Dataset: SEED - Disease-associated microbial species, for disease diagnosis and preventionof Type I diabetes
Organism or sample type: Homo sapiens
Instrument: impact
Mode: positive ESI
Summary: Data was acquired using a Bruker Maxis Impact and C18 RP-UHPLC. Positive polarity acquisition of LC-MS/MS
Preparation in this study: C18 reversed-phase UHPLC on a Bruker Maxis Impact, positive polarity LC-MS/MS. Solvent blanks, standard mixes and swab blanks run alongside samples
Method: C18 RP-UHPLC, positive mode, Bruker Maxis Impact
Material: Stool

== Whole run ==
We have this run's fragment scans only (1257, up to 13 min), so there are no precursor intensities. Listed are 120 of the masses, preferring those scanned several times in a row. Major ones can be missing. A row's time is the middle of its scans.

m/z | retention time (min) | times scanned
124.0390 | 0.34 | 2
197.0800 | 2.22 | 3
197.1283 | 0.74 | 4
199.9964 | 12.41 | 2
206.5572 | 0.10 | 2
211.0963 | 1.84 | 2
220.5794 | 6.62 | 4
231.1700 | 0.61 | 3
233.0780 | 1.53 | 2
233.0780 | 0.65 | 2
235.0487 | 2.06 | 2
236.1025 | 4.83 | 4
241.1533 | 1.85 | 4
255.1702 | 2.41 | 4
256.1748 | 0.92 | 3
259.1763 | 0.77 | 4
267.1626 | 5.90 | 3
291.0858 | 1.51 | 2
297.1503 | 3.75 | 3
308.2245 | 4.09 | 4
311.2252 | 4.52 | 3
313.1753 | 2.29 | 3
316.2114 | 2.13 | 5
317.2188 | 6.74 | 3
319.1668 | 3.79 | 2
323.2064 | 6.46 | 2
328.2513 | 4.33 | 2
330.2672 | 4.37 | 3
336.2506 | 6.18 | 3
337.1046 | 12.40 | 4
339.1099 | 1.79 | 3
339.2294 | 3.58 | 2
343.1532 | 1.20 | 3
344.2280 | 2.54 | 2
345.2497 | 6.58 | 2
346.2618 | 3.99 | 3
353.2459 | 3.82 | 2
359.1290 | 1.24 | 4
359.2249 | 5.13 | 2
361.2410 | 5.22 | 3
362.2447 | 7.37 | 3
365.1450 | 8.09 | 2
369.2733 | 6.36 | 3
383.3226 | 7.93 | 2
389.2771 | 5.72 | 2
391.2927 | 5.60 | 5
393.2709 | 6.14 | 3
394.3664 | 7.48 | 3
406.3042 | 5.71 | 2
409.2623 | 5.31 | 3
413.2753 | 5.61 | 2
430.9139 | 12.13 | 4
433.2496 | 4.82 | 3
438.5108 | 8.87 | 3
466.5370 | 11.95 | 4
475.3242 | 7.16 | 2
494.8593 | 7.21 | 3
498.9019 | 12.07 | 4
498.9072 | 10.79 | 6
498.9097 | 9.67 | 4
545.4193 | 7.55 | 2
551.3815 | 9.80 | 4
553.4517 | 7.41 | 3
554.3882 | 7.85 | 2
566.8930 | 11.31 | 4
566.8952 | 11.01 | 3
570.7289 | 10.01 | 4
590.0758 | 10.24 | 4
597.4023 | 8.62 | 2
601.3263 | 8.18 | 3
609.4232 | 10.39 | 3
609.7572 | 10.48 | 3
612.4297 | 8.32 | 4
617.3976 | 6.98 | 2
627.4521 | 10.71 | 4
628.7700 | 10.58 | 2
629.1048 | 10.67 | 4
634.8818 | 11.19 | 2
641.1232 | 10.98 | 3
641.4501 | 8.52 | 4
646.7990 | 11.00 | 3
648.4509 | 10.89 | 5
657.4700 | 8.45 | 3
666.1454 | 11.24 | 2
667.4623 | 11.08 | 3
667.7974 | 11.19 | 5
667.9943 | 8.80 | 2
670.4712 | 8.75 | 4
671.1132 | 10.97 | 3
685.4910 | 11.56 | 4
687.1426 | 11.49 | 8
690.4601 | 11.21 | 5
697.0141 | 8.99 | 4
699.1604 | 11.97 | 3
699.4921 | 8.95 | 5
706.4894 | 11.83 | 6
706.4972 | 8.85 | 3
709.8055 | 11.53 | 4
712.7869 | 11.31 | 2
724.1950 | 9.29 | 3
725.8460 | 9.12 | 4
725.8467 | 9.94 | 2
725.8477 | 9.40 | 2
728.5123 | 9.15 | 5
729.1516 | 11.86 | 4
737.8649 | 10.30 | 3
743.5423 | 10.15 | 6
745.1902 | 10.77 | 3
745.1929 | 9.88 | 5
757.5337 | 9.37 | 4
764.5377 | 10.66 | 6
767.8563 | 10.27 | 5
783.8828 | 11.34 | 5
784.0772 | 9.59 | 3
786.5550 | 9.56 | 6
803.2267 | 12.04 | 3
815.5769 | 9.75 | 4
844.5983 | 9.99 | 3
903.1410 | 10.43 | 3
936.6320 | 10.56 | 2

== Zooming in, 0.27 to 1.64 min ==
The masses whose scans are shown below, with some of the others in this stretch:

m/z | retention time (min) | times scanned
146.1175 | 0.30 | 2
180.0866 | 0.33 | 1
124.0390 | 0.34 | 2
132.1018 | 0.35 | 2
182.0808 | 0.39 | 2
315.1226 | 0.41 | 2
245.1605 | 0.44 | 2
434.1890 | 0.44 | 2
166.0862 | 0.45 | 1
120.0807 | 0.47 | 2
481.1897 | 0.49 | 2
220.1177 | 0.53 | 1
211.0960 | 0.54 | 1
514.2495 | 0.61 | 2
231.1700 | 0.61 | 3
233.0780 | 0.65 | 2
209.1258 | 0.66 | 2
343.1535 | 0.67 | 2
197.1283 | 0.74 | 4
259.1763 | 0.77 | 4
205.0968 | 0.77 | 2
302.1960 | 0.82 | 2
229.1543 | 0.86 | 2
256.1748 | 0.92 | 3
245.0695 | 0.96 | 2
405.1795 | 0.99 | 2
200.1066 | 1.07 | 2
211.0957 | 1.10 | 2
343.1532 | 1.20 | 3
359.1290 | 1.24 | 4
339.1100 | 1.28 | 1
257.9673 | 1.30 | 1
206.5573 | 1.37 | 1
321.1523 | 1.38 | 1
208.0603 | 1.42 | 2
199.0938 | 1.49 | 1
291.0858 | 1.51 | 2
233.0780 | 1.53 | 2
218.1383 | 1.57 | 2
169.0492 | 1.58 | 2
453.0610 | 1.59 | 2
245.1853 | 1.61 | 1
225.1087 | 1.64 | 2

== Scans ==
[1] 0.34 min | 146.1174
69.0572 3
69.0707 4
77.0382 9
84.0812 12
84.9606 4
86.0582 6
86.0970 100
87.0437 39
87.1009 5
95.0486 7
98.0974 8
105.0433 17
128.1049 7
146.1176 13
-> The ion is C7H16NO2+. (p = 1.00).
Peak assignments:
  146.1176 = C7H16NO2+ (precursor)
  98.0974 = C6H12N+ (CH4O2 lost)
  87.0437 = C4H7O2+ (C3H9N lost)
  86.0970 = C5H12N+ (C2H4O2 lost)
  86.0582 = C4H8NO+ (C3H8O lost)
  84.0812 = C5H10N+ (C2H6O2 lost)
  77.0382 = C6H5+

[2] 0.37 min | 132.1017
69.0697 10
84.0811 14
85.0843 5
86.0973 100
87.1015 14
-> C6H14NO2+; most likely C6H13NO2 as [M+H]+. No structure assigned. (p = 0.98). Class: Carboxylic acids and derivatives.
Peak assignments:
  86.0973 = C5H12N+ (CH2O2 lost)
  84.0811 = C5H10N+ (CH4O2 lost)
  69.0697 = C5H9+ (CH5NO2 lost)
Structure candidates for C6H13NO2 [M+H]+, most likely first:
  Leucine, CC(C)CC(N)C(=O)O: 0.21
  Isoleucine, CCC(C)C(N)C(=O)O: 0.07
  N-Methylvaline, CNC(C(=O)O)C(C)C: 0.04
  something else: 0.68

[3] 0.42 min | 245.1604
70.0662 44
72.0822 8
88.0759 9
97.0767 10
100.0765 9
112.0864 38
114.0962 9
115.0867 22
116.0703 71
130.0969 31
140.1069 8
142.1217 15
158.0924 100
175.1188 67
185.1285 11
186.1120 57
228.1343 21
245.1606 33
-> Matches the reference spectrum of C4:0 N-Acyl Arginine. Formula C10H20N4O3, ion [M+H]+, structure CCCC(=O)NC(CCCN=C(N)N)C(=O)O.
Peak assignments:
  245.1606 = C10H21N4O3+ (precursor)
  228.1343 = C10H18N3O3+ (NH3 lost)
  186.1120 = C9H16NO3+ (*CCCC(NC(=O)CCC)C(=O)O)
  185.1285 = C9H17N2O2+ (CH4N2O lost)
  175.1188 = C6H15N4O2+ (*NC(CCCN=C(N)N)C(=O)O)
  158.0924 = C6H12N3O2+ (*C(CCCN=C(N)N)C(=O)O)
  142.1217 = C8H16NO+
  140.1069 = C8H14NO+
  130.0969 = C5H12N3O+
  116.0703 = C5H10NO2+
  115.0867 = C5H11N2O+
  112.0864 = C5H10N3+
  100.0765 = C5H10NO+
  97.0767 = C5H9N2+
  88.0759 = C4H10NO+ (*NC(=O)CCC)
  72.0822 = C4H10N+
  70.0662 = C4H8N+

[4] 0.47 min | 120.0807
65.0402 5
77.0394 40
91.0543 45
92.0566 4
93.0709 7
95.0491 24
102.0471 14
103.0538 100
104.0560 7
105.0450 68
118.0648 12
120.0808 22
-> The ion is C8H10N+. Possibly formed in the source. (p = 1.00).
Peak assignments:
  120.0808 = C8H10N+ (precursor)
  103.0538 = C8H7+ (NH3 lost)
  93.0709 = C7H9+ (HCN lost)
  91.0543 = C7H7+ (CH3N lost)
  77.0394 = C6H5+ (C2H5N lost)
  65.0402 = C5H5+ (C3H5N lost)

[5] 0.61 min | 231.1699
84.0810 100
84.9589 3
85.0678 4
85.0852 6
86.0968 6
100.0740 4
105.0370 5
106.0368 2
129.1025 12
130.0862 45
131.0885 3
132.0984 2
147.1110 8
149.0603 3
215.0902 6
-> C11H23N2O3+; most likely C11H22N2O3 as [M+H]+. No structure assigned. (p = 0.95).
Peak assignments:
  147.1110 = C6H15N2O2+ (C5H8O lost)
  130.0862 = C6H12NO2+
  129.1025 = C6H13N2O+
  100.0740 = C5H10NO+
  86.0968 = C5H12N+
  84.0810 = C5H10N+
Structure candidates for C11H22N2O3 [M+H]+, most likely first:
  6-amino-2-(3-methylbutanoylamino)hexanoic acid, CC(C)CC(=O)NC(CCCCN)C(=O)O: 0.12
  Lys-C5:0, CCCCC(=O)NC(CCCCN)C(=O)O (in silico): 0.05
  something else: 0.83

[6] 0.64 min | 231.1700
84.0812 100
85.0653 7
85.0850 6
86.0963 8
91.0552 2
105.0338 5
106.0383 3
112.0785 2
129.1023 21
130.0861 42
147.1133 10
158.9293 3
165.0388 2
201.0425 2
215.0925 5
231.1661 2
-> C11H23N2O3+; most likely C11H22N2O3 as [M+H]+. No structure assigned. (p = 0.95).
Peak assignments:
  147.1133 = C6H15N2O2+ (C5H8O lost)
  130.0861 = C6H12NO2+
  129.1023 = C6H13N2O+
  105.0338 = C7H5O+
  86.0963 = C5H12N+
  85.0653 = C5H9O+
  84.0812 = C5H10N+
Structure candidates for C11H22N2O3 [M+H]+, most likely first:
  6-amino-2-(3-methylbutanoylamino)hexanoic acid, CC(C)CC(=O)NC(CCCCN)C(=O)O: 0.12
  Lys-C5:0, CCCCC(=O)NC(CCCCN)C(=O)O (in silico): 0.05
  something else: 0.83

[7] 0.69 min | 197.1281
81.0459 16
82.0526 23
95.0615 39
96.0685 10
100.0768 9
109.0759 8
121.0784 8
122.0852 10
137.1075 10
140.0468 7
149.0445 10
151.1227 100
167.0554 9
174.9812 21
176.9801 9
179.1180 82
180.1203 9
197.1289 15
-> C10H17N2O2+; most likely C10H16N2O2 as [M+H]+. No structure assigned. (p = 0.95).
Peak assignments:
  197.1289 = C10H17N2O2+ (precursor)
  179.1180 = C10H15N2O+ (H2O lost)
  151.1227 = C9H15N2+ (CH2O2 lost)
  137.1075 = C8H13N2+ (C2H4O2 lost)
  109.0759 = C6H9N2+ (C4H8O2 lost)
  100.0768 = C5H10NO+ (C5H7NO lost)
  95.0615 = C5H7N2+
  81.0459 = C4H5N2+
Structure candidates for C10H16N2O2 [M+H]+, most likely first:
  7-(1H-imidazol-2-yl)heptanoic acid, O=C(O)CCCCCCc1ncc[nH]1: 0.15
  7-(1H-imidazol-5-yl)heptanoic acid, O=C(O)CCCCCCc1cnc[nH]1: 0.08
  something else: 0.77

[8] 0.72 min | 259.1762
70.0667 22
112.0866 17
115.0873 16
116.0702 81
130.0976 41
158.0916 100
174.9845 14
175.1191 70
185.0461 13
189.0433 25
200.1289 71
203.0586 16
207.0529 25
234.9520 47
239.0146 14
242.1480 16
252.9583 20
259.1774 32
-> C11H23N4O3+; most likely C11H22N4O3 as [M+H]+. No structure assigned. (p = 0.83). Class: Carboxylic acids and derivatives.
Peak assignments:
  259.1774 = C11H23N4O3+ (precursor)
  242.1480 = C11H20N3O3+ (NH3 lost)
  200.1289 = C10H18NO3+ (CH5N3 lost)
  175.1191 = C6H15N4O2+ (C5H8O lost)
  158.0916 = C6H12N3O2+
  130.0976 = C5H12N3O+
  116.0702 = C5H10NO2+
  115.0873 = C5H11N2O+
  112.0866 = C5H10N3+
  70.0667 = C4H8N+
Structure candidates for C11H22N4O3 [M+H]+, most likely first:
  Arg-C5:0, CCCCC(=O)NC(CCCNC(=N)N)C(=O)O (in silico): 0.11
  CC(C)CC(=O)NC(CCCNC(=N)N)C(=O)O (in silico): 0.07
  CCC(C)C(=O)NC(CCCNC(=N)N)C(=O)O (in silico): 0.03
  something else: 0.79

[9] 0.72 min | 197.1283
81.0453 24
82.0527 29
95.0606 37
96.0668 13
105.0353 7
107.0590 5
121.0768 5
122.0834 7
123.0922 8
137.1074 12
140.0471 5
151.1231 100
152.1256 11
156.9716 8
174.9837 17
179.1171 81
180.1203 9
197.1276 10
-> C10H17N2O2+; most likely C10H16N2O2 as [M+H]+. No structure assigned. (p = 0.96).
Peak assignments:
  197.1276 = C10H17N2O2+ (precursor)
  179.1171 = C10H15N2O+ (H2O lost)
  151.1231 = C9H15N2+ (CH2O2 lost)
  137.1074 = C8H13N2+ (C2H4O2 lost)
  123.0922 = C7H11N2+ (C3H6O2 lost)
  121.0768 = C7H9N2+ (C3H8O2 lost)
  107.0590 = C6H7N2+ (C4H10O2 lost)
  105.0353 = C7H5O+
  95.0606 = C5H7N2+
  81.0453 = C4H5N2+
Structure candidates for C10H16N2O2 [M+H]+, most likely first:
  7-(1H-imidazol-2-yl)heptanoic acid, O=C(O)CCCCCCc1ncc[nH]1: 0.15
  7-(1H-imidazol-5-yl)heptanoic acid, O=C(O)CCCCCCc1cnc[nH]1: 0.08
  something else: 0.77

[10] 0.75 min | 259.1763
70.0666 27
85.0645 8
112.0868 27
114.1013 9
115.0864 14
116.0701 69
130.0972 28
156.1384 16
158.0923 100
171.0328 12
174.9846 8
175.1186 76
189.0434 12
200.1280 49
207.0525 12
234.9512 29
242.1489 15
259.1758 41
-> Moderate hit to Arg-C5:0, CCCCC(=O)NC(CCCN=C(N)N)C(=O)O; C11H22N4O3 as [M+H]+. The formula is firmer than the structure.
Peak assignments:
  259.1758 = C11H23N4O3+ (precursor)
  242.1489 = C11H20N3O3+ (NH3 lost)
  200.1280 = C10H18NO3+ (CH5N3 lost)
  175.1186 = C6H15N4O2+ (C5H8O lost)
  158.0923 = C6H12N3O2+
  156.1384 = C9H18NO+
  130.0972 = C5H12N3O+
  116.0701 = C5H10NO2+
  115.0864 = C5H11N2O+
  114.1013 = C5H12N3+
  112.0868 = C5H10N3+
  85.0645 = C5H9O+

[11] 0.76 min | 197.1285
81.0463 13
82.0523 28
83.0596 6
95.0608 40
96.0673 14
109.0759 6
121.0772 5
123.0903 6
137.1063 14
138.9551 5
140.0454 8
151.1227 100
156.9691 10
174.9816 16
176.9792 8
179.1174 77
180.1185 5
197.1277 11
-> C10H17N2O2+; most likely C10H16N2O2 as [M+H]+. No structure assigned. (p = 0.96).
Peak assignments:
  197.1277 = C10H17N2O2+ (precursor)
  179.1174 = C10H15N2O+ (H2O lost)
  151.1227 = C9H15N2+ (CH2O2 lost)
  137.1063 = C8H13N2+ (C2H4O2 lost)
  123.0903 = C7H11N2+ (C3H6O2 lost)
  121.0772 = C7H9N2+ (C3H8O2 lost)
  109.0759 = C6H9N2+ (C4H8O2 lost)
  95.0608 = C5H7N2+
  83.0596 = C4H7N2+
  81.0463 = C4H5N2+
Structure candidates for C10H16N2O2 [M+H]+, most likely first:
  7-(1H-imidazol-2-yl)heptanoic acid, O=C(O)CCCCCCc1ncc[nH]1: 0.15
  7-(1H-imidazol-5-yl)heptanoic acid, O=C(O)CCCCCCc1cnc[nH]1: 0.08
  something else: 0.77

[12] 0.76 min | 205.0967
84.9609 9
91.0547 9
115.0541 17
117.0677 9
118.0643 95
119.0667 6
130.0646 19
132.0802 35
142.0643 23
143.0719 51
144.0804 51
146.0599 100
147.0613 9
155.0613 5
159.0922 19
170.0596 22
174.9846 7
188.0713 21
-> Neutral formula C11H12N2O2 ([M+H]+); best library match Tryptophan, SMILES NC(Cc1c[nH]c2ccccc12)C(=O)O.
Peak assignments:
  188.0713 = C11H10NO2+ (NH3 lost)
  170.0596 = C11H8NO+ (H2O + NH3 lost)
  159.0922 = C10H11N2+ tryptophan immonium
  146.0599 = C9H8NO+ (C2H5NO lost)
  144.0804 = C10H10N+ (CH3NO2 lost)
  142.0643 = C10H8N+ (CH5NO2 lost)
  132.0802 = C9H10N+ (*Cc1c[nH]c2ccccc12)
  130.0646 = C9H8N+ indolylmethyl (quinolinium)
  118.0643 = C8H8N+ (*c1c[nH]c2ccccc12)
  117.0677 = C4H9N2O2+ (C7H4 lost)
  115.0541 = C9H7+ (C2H6N2O2 lost)
  91.0547 = C7H7+

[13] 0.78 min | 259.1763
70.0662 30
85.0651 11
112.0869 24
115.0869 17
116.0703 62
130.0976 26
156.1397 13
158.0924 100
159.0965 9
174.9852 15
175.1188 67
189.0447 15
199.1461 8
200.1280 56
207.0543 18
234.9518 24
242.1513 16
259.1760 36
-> C11H23N4O3+; most likely C11H22N4O3 as [M+H]+. No structure assigned. (p = 0.95). Class: Carboxylic acids and derivatives.
Peak assignments:
  259.1760 = C11H23N4O3+ (precursor)
  242.1513 = C11H20N3O3+ (NH3 lost)
  200.1280 = C10H18NO3+ (CH5N3 lost)
  199.1461 = C10H19N2O2+ (CH4N2O lost)
  175.1188 = C6H15N4O2+ (C5H8O lost)
  158.0924 = C6H12N3O2+
  156.1397 = C9H18NO+
  130.0976 = C5H12N3O+
  116.0703 = C5H10NO2+
  115.0869 = C5H11N2O+
  112.0869 = C5H10N3+
  85.0651 = C5H9O+
  70.0662 = C4H8N+

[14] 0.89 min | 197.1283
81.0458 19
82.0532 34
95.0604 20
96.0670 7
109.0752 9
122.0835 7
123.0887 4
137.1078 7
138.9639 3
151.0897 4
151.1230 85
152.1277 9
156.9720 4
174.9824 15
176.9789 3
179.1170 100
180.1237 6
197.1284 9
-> C10H17N2O2+; most likely C10H16N2O2 as [M+H]+. No structure assigned. (p = 0.98).
Peak assignments:
  197.1284 = C10H17N2O2+ (precursor)
  179.1170 = C10H15N2O+ (H2O lost)
  151.1230 = C9H15N2+ (CH2O2 lost)
  137.1078 = C8H13N2+ (C2H4O2 lost)
  109.0752 = C6H9N2+ (C4H8O2 lost)
  95.0604 = C5H7N2+
  81.0458 = C4H5N2+
Structure candidates for C10H16N2O2 [M+H]+, most likely first:
  7-(1H-imidazol-2-yl)heptanoic acid, O=C(O)CCCCCCc1ncc[nH]1: 0.15
  7-(1H-imidazol-5-yl)heptanoic acid, O=C(O)CCCCCCc1cnc[nH]1: 0.08
  something else: 0.77

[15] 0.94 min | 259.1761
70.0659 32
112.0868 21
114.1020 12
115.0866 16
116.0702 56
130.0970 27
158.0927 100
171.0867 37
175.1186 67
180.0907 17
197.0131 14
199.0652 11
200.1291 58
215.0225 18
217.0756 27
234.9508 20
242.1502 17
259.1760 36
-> C11H23N4O3+; most likely C11H22N4O3 as [M+H]+. No structure assigned. (p = 0.92).
Peak assignments:
  259.1760 = C11H23N4O3+ (precursor)
  242.1502 = C11H20N3O3+ (NH3 lost)
  200.1291 = C10H18NO3+ (CH5N3 lost)
  175.1186 = C6H15N4O2+ (C5H8O lost)
  171.0867 = C6H11N4O2+ (C5H12O lost)
  158.0927 = C6H12N3O2+
  130.0970 = C5H12N3O+
  116.0702 = C5H10NO2+
  115.0866 = C5H11N2O+
  114.1020 = C5H12N3+
  112.0868 = C5H10N3+
  70.0659 = C4H8N+

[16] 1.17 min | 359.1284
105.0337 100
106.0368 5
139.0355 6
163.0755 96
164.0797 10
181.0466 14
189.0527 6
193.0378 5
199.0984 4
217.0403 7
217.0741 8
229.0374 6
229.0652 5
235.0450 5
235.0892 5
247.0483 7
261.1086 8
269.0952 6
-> [2M+H]+ of C9H9NO3; best candidate, uncertain: Hippuric acid, O=C(O)CNC(=O)c1ccccc1. Another ion of the same compound would help confirm this. (p = 0.66).
Peak assignments:
  269.0952 = C15H13N2O3+ (C3H6O3 lost)
  235.0892 = C15H11N2O+
  229.0652 = C17H9O+
  199.0984 = C10H15O4+
  181.0466 = C4H9N2O6+
  163.0755 = C10H11O2+
  139.0355 = C2H7N2O5+
  105.0337 = C7H5O+

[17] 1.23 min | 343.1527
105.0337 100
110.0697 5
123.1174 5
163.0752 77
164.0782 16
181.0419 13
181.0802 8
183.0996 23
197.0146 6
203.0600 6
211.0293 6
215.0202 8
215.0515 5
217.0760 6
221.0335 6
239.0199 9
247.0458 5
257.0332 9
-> Tentatively Di(propylene glycol) dibenzoate, CC(COCC(C)OC(=O)c1ccccc1)OC(=O)c1ccccc1 or a related isomer (C20H22O5, [M+H]+). (p = 0.59).
Peak assignments:
  183.0996 = C10H15O3+
  163.0752 = C10H11O2+
  123.1174 = C9H15+
  105.0337 = C7H5O+
Structure candidates for C20H22O5 [M+H]+, most likely first:
  Di(propylene glycol) dibenzoate, CC(COCC(C)OC(=O)c1ccccc1)OC(=O)c1ccccc1: 0.30
  2-(2-benzoyloxypropoxy)propyl benzoate, CC(COC(=O)c1ccccc1)OCC(C)OC(=O)c1ccccc1: 0.20
  3-(3-benzoyloxypropoxy)propyl benzoate, O=C(OCCCOCCCOC(=O)c1ccccc1)c1ccccc1: 0.10
  3-(2-benzoyloxypropoxy)propyl benzoate, CC(COCCCOC(=O)c1ccccc1)OC(=O)c1ccccc1: 0.04
  something else: 0.36

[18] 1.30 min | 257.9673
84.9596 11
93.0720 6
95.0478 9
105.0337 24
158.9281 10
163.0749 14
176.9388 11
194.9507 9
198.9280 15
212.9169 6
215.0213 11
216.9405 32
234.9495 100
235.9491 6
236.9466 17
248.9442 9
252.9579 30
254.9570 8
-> Reads as inorganic or metal-containing ion. (p = 0.80)

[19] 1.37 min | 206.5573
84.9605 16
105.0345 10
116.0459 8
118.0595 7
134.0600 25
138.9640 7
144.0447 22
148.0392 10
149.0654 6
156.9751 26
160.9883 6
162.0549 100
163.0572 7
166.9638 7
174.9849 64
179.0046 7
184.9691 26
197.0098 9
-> Reads as inorganic or metal-containing ion. This scan alone may not settle the call. (p = 0.78)

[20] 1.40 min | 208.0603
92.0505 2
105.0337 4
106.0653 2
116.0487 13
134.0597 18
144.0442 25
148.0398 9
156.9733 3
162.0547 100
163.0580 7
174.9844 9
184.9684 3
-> C10H10NO4+; most likely C10H9NO4 as [M+H]+. No structure assigned. (p = 0.93). Class: Indoles and derivatives. This scan alone may not settle the call.
Peak assignments:
  162.0547 = C9H8NO2+ (CH2O2 lost)
  148.0398 = C8H6NO2+ (C2H4O2 lost)
  144.0442 = C9H6NO+ (CH2O2 + H2O lost)
  134.0597 = C8H8NO+ (C2H2O3 lost)
  116.0487 = C8H6N+ (C2H4O4 lost)
  105.0337 = C7H5O+
Structure candidates for C10H9NO4 [M+H]+, most likely first:
  2-(7-hydroxy-2-oxo-1,3-dihydroindol-3-yl)acetic acid, O=C(O)CC1C(=O)Nc2c(O)cccc21: 0.12
  2-(6-hydroxy-2-oxo-1,3-dihydroindol-3-yl)acetic acid, O=C(O)CC1C(=O)Nc2cc(O)ccc21: 0.04
  2-(5-hydroxy-2-oxo-1,3-dihydroindol-3-yl)acetic acid, O=C(O)CC1C(=O)Nc2ccc(O)cc21 (in silico): 0.03
  something else: 0.81

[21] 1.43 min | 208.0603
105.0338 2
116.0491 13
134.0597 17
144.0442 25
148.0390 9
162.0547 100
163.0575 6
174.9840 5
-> C10H10NO4+; most likely C10H9NO4 as [M+H]+. No structure assigned. (p = 1.00). Class: Indoles and derivatives.
Peak assignments:
  162.0547 = C9H8NO2+ (CH2O2 lost)
  148.0390 = C8H6NO2+ (C2H4O2 lost)
  144.0442 = C9H6NO+ (CH2O2 + H2O lost)
  134.0597 = C8H8NO+ (C2H2O3 lost)
  116.0491 = C8H6N+ (C2H4O4 lost)
Structure candidates for C10H9NO4 [M+H]+, most likely first:
  2-(7-hydroxy-2-oxo-1,3-dihydroindol-3-yl)acetic acid, O=C(O)CC1C(=O)Nc2c(O)cccc21: 0.14
  2-(6-hydroxy-2-oxo-1,3-dihydroindol-3-yl)acetic acid, O=C(O)CC1C(=O)Nc2cc(O)ccc21: 0.05
  2-(5-hydroxy-2-oxo-1,3-dihydroindol-3-yl)acetic acid, O=C(O)CC1C(=O)Nc2ccc(O)cc21 (in silico): 0.03
  something else: 0.78

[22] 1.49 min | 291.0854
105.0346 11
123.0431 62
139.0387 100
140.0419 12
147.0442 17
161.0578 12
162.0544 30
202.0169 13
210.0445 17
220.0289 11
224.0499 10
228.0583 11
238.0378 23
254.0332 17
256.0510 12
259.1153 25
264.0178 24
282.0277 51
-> Likely epicatechin, Oc1cc(O)c2c(c1)OC(c1ccc(O)c(O)c1)C(O)C2 or a close isomer (C15H14O6, [M+H]+). Some main peaks are unassigned, so the spectrum may be mixed.

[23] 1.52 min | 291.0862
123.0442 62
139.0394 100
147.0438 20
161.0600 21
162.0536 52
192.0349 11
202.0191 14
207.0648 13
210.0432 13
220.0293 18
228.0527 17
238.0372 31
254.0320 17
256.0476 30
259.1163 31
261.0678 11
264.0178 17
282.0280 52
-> Likely epicatechin, Oc1cc(O)c2c(c1)OC(c1ccc(O)c(O)c1)C(O)C2 or a close isomer (C15H14O6, [M+H]+). (p = 0.78).
Peak assignments:
  207.0648 = C11H11O4+ (C4H4O2 lost)
  161.0600 = C10H9O2+
  147.0438 = C9H7O2+
  139.0394 = C7H7O3+
  123.0442 = C7H7O2+
Structure candidates for C15H14O6 [M+H]+, most likely first:
  epicatechin, Oc1cc(O)c2c(c1)OC(c1ccc(O)c(O)c1)C(O)C2: 0.49
  Oc1cc(O)c(CC2OC2c2ccc(O)c(O)c2)c(O)c1: 0.09
  2-(2,3-dihydroxyphenyl)-3,4-dihydro-2H-chromene-3,5,7-triol, Oc1cc(O)c2c(c1)OC(c1cccc(O)c1O)C(O)C2: 0.05
  something else: 0.37

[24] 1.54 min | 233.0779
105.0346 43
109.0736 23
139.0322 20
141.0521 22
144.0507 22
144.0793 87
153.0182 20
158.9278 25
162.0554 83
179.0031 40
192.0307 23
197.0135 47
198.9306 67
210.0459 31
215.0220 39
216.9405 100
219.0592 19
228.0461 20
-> The ion is C11H14NaO4+. Another ion of the same compound would help confirm this. Some main peaks are unassigned, so the spectrum may be mixed.

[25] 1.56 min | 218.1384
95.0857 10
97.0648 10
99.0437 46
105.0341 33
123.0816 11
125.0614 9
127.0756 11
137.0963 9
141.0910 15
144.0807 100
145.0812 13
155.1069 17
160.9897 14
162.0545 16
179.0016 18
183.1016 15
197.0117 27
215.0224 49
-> The ion is C10H20NO4+.

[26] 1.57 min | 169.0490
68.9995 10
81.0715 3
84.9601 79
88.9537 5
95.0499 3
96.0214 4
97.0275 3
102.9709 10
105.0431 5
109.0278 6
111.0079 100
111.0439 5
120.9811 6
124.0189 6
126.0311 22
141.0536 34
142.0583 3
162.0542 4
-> [M+H]+ of C8H8O4; best candidate, uncertain: 2,6-Dimethoxyquinone, COC1=CC(=O)C=C(OC)C1=O. (p = 0.58). Class: Organooxygen compounds.
Peak assignments:
  141.0536 = C7H9O3+ (CO lost)
  111.0439 = C6H7O2+ (C2H2O2 lost)
  111.0079 = C5H3O3+ (C3H6O lost)
  109.0278 = C6H5O2+ (C2H4O2 lost)
Structure candidates for C8H8O4 [M+H]+, most likely first:
  2,6-Dimethoxyquinone, COC1=CC(=O)C=C(OC)C1=O: 0.58
  2,5-Dimethoxy-1,4-benzoquinone, COC1=CC(=O)C(OC)=CC1=O: 0.14
  4,5-dimethoxycyclohexa-3,5-diene-1,2-dione, COC1=CC(=O)C(=O)C=C1OC: 0.05
  3,5-dimethoxycyclohexa-3,5-diene-1,2-dione, COC1=CC(=O)C(=O)C(OC)=C1: 0.04
  something else: 0.19

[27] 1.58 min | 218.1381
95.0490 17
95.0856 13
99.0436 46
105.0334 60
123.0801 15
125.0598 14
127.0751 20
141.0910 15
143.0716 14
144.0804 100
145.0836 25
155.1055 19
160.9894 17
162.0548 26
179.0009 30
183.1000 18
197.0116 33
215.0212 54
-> The ion is C10H20NO4+.

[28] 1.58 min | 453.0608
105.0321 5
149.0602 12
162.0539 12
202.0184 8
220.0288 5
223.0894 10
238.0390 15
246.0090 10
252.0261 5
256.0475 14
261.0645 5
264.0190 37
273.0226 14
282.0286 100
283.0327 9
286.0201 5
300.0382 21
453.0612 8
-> Candidate ion formulas, none certain: C18H17N2O10S+, score 0.22.

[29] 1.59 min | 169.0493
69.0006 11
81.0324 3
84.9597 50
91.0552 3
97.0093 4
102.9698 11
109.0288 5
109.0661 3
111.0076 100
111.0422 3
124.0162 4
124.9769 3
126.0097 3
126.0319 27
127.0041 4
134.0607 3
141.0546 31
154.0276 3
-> [M+H]+ of C8H8O4; best candidate, uncertain: 2,6-Dimethoxyquinone, COC1=CC(=O)C=C(OC)C1=O. (p = 0.59). Class: Organooxygen compounds.
Peak assignments:
  141.0546 = C7H9O3+ (CO lost)
  127.0041 = C5H3O4+ (C3H6 lost)
  111.0076 = C5H3O3+ (C3H6O lost)
  109.0288 = C6H5O2+ (C2H4O2 lost)
Structure candidates for C8H8O4 [M+H]+, most likely first:
  2,6-Dimethoxyquinone, COC1=CC(=O)C=C(OC)C1=O: 0.59
  2,5-Dimethoxy-1,4-benzoquinone, COC1=CC(=O)C(OC)=CC1=O: 0.14
  4,5-dimethoxycyclohexa-3,5-diene-1,2-dione, COC1=CC(=O)C(=O)C=C1OC: 0.05
  3,5-dimethoxycyclohexa-3,5-diene-1,2-dione, COC1=CC(=O)C(=O)C(OC)=C1: 0.04
  something else: 0.18

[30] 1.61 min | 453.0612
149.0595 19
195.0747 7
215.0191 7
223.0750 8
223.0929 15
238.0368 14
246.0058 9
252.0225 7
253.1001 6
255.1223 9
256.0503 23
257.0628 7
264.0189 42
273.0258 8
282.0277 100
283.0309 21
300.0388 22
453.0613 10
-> Candidate ion formulas, none certain: C18H17N2O10S+, score 0.15.

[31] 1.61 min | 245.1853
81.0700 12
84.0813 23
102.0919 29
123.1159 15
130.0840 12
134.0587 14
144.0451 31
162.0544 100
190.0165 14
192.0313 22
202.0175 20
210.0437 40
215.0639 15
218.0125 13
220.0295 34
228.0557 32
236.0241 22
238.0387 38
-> Tentative composition C12H25N2O3+. This scan alone may not settle the call. Some main peaks are unassigned, so the spectrum may be mixed.

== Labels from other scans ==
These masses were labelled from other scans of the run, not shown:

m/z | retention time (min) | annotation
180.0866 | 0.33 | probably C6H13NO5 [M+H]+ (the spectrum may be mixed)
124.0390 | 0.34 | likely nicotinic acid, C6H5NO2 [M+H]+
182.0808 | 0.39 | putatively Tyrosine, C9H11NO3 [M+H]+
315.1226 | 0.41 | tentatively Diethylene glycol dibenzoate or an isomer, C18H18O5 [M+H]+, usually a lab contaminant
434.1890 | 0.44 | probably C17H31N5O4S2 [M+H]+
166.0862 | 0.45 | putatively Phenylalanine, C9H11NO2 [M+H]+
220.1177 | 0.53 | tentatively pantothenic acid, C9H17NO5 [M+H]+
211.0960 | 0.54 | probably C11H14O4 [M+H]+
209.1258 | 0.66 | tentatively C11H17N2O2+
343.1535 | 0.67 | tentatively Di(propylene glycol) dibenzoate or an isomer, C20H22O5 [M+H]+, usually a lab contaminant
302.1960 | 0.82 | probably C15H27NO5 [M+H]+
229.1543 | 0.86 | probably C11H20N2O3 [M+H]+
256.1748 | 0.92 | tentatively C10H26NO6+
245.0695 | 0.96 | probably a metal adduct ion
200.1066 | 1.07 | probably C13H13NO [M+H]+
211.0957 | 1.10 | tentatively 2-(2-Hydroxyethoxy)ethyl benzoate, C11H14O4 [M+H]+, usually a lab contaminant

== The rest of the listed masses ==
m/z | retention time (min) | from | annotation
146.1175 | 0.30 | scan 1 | C7H16NO2+
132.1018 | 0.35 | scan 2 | probably C6H13NO2 [M+H]+
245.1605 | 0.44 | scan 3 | putatively C4:0 N-Acyl Arginine, C10H20N4O3 [M+H]+
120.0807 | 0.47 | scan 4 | C8H10N+
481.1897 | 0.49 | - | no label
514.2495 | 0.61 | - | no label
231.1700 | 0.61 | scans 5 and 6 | probably C11H22N2O3 [M+H]+
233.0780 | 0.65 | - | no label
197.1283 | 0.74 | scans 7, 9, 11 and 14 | probably C10H16N2O2 [M+H]+
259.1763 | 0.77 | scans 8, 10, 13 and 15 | tentatively Arg-C5:0 or an isomer, C11H22N4O3 [M+H]+
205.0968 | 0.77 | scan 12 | putatively Tryptophan, C11H12N2O2 [M+H]+
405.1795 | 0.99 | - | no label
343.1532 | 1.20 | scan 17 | tentatively Di(propylene glycol) dibenzoate or an isomer, C20H22O5 [M+H]+, usually a lab contaminant
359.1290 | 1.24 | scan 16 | tentatively Hippuric acid, C9H9NO3 [2M+H]+
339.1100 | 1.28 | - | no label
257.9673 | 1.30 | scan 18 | probably an inorganic or metal-containing ion
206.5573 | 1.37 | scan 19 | probably an inorganic or metal-containing ion
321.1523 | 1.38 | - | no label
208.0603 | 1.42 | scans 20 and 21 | probably C10H9NO4 [M+H]+
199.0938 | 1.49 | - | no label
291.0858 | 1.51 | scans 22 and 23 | likely epicatechin or an isomer, C15H14O6 [M+H]+ (the spectrum may be mixed)
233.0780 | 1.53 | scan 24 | probably C11H14NaO4+ (the spectrum may be mixed)
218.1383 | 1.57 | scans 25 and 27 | probably C10H20NO4+
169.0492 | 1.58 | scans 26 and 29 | tentatively 2,6-Dimethoxyquinone, C8H8O4 [M+H]+
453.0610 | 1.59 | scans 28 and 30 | no label
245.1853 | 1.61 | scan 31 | tentatively C12H25N2O3+ (the spectrum may be mixed)
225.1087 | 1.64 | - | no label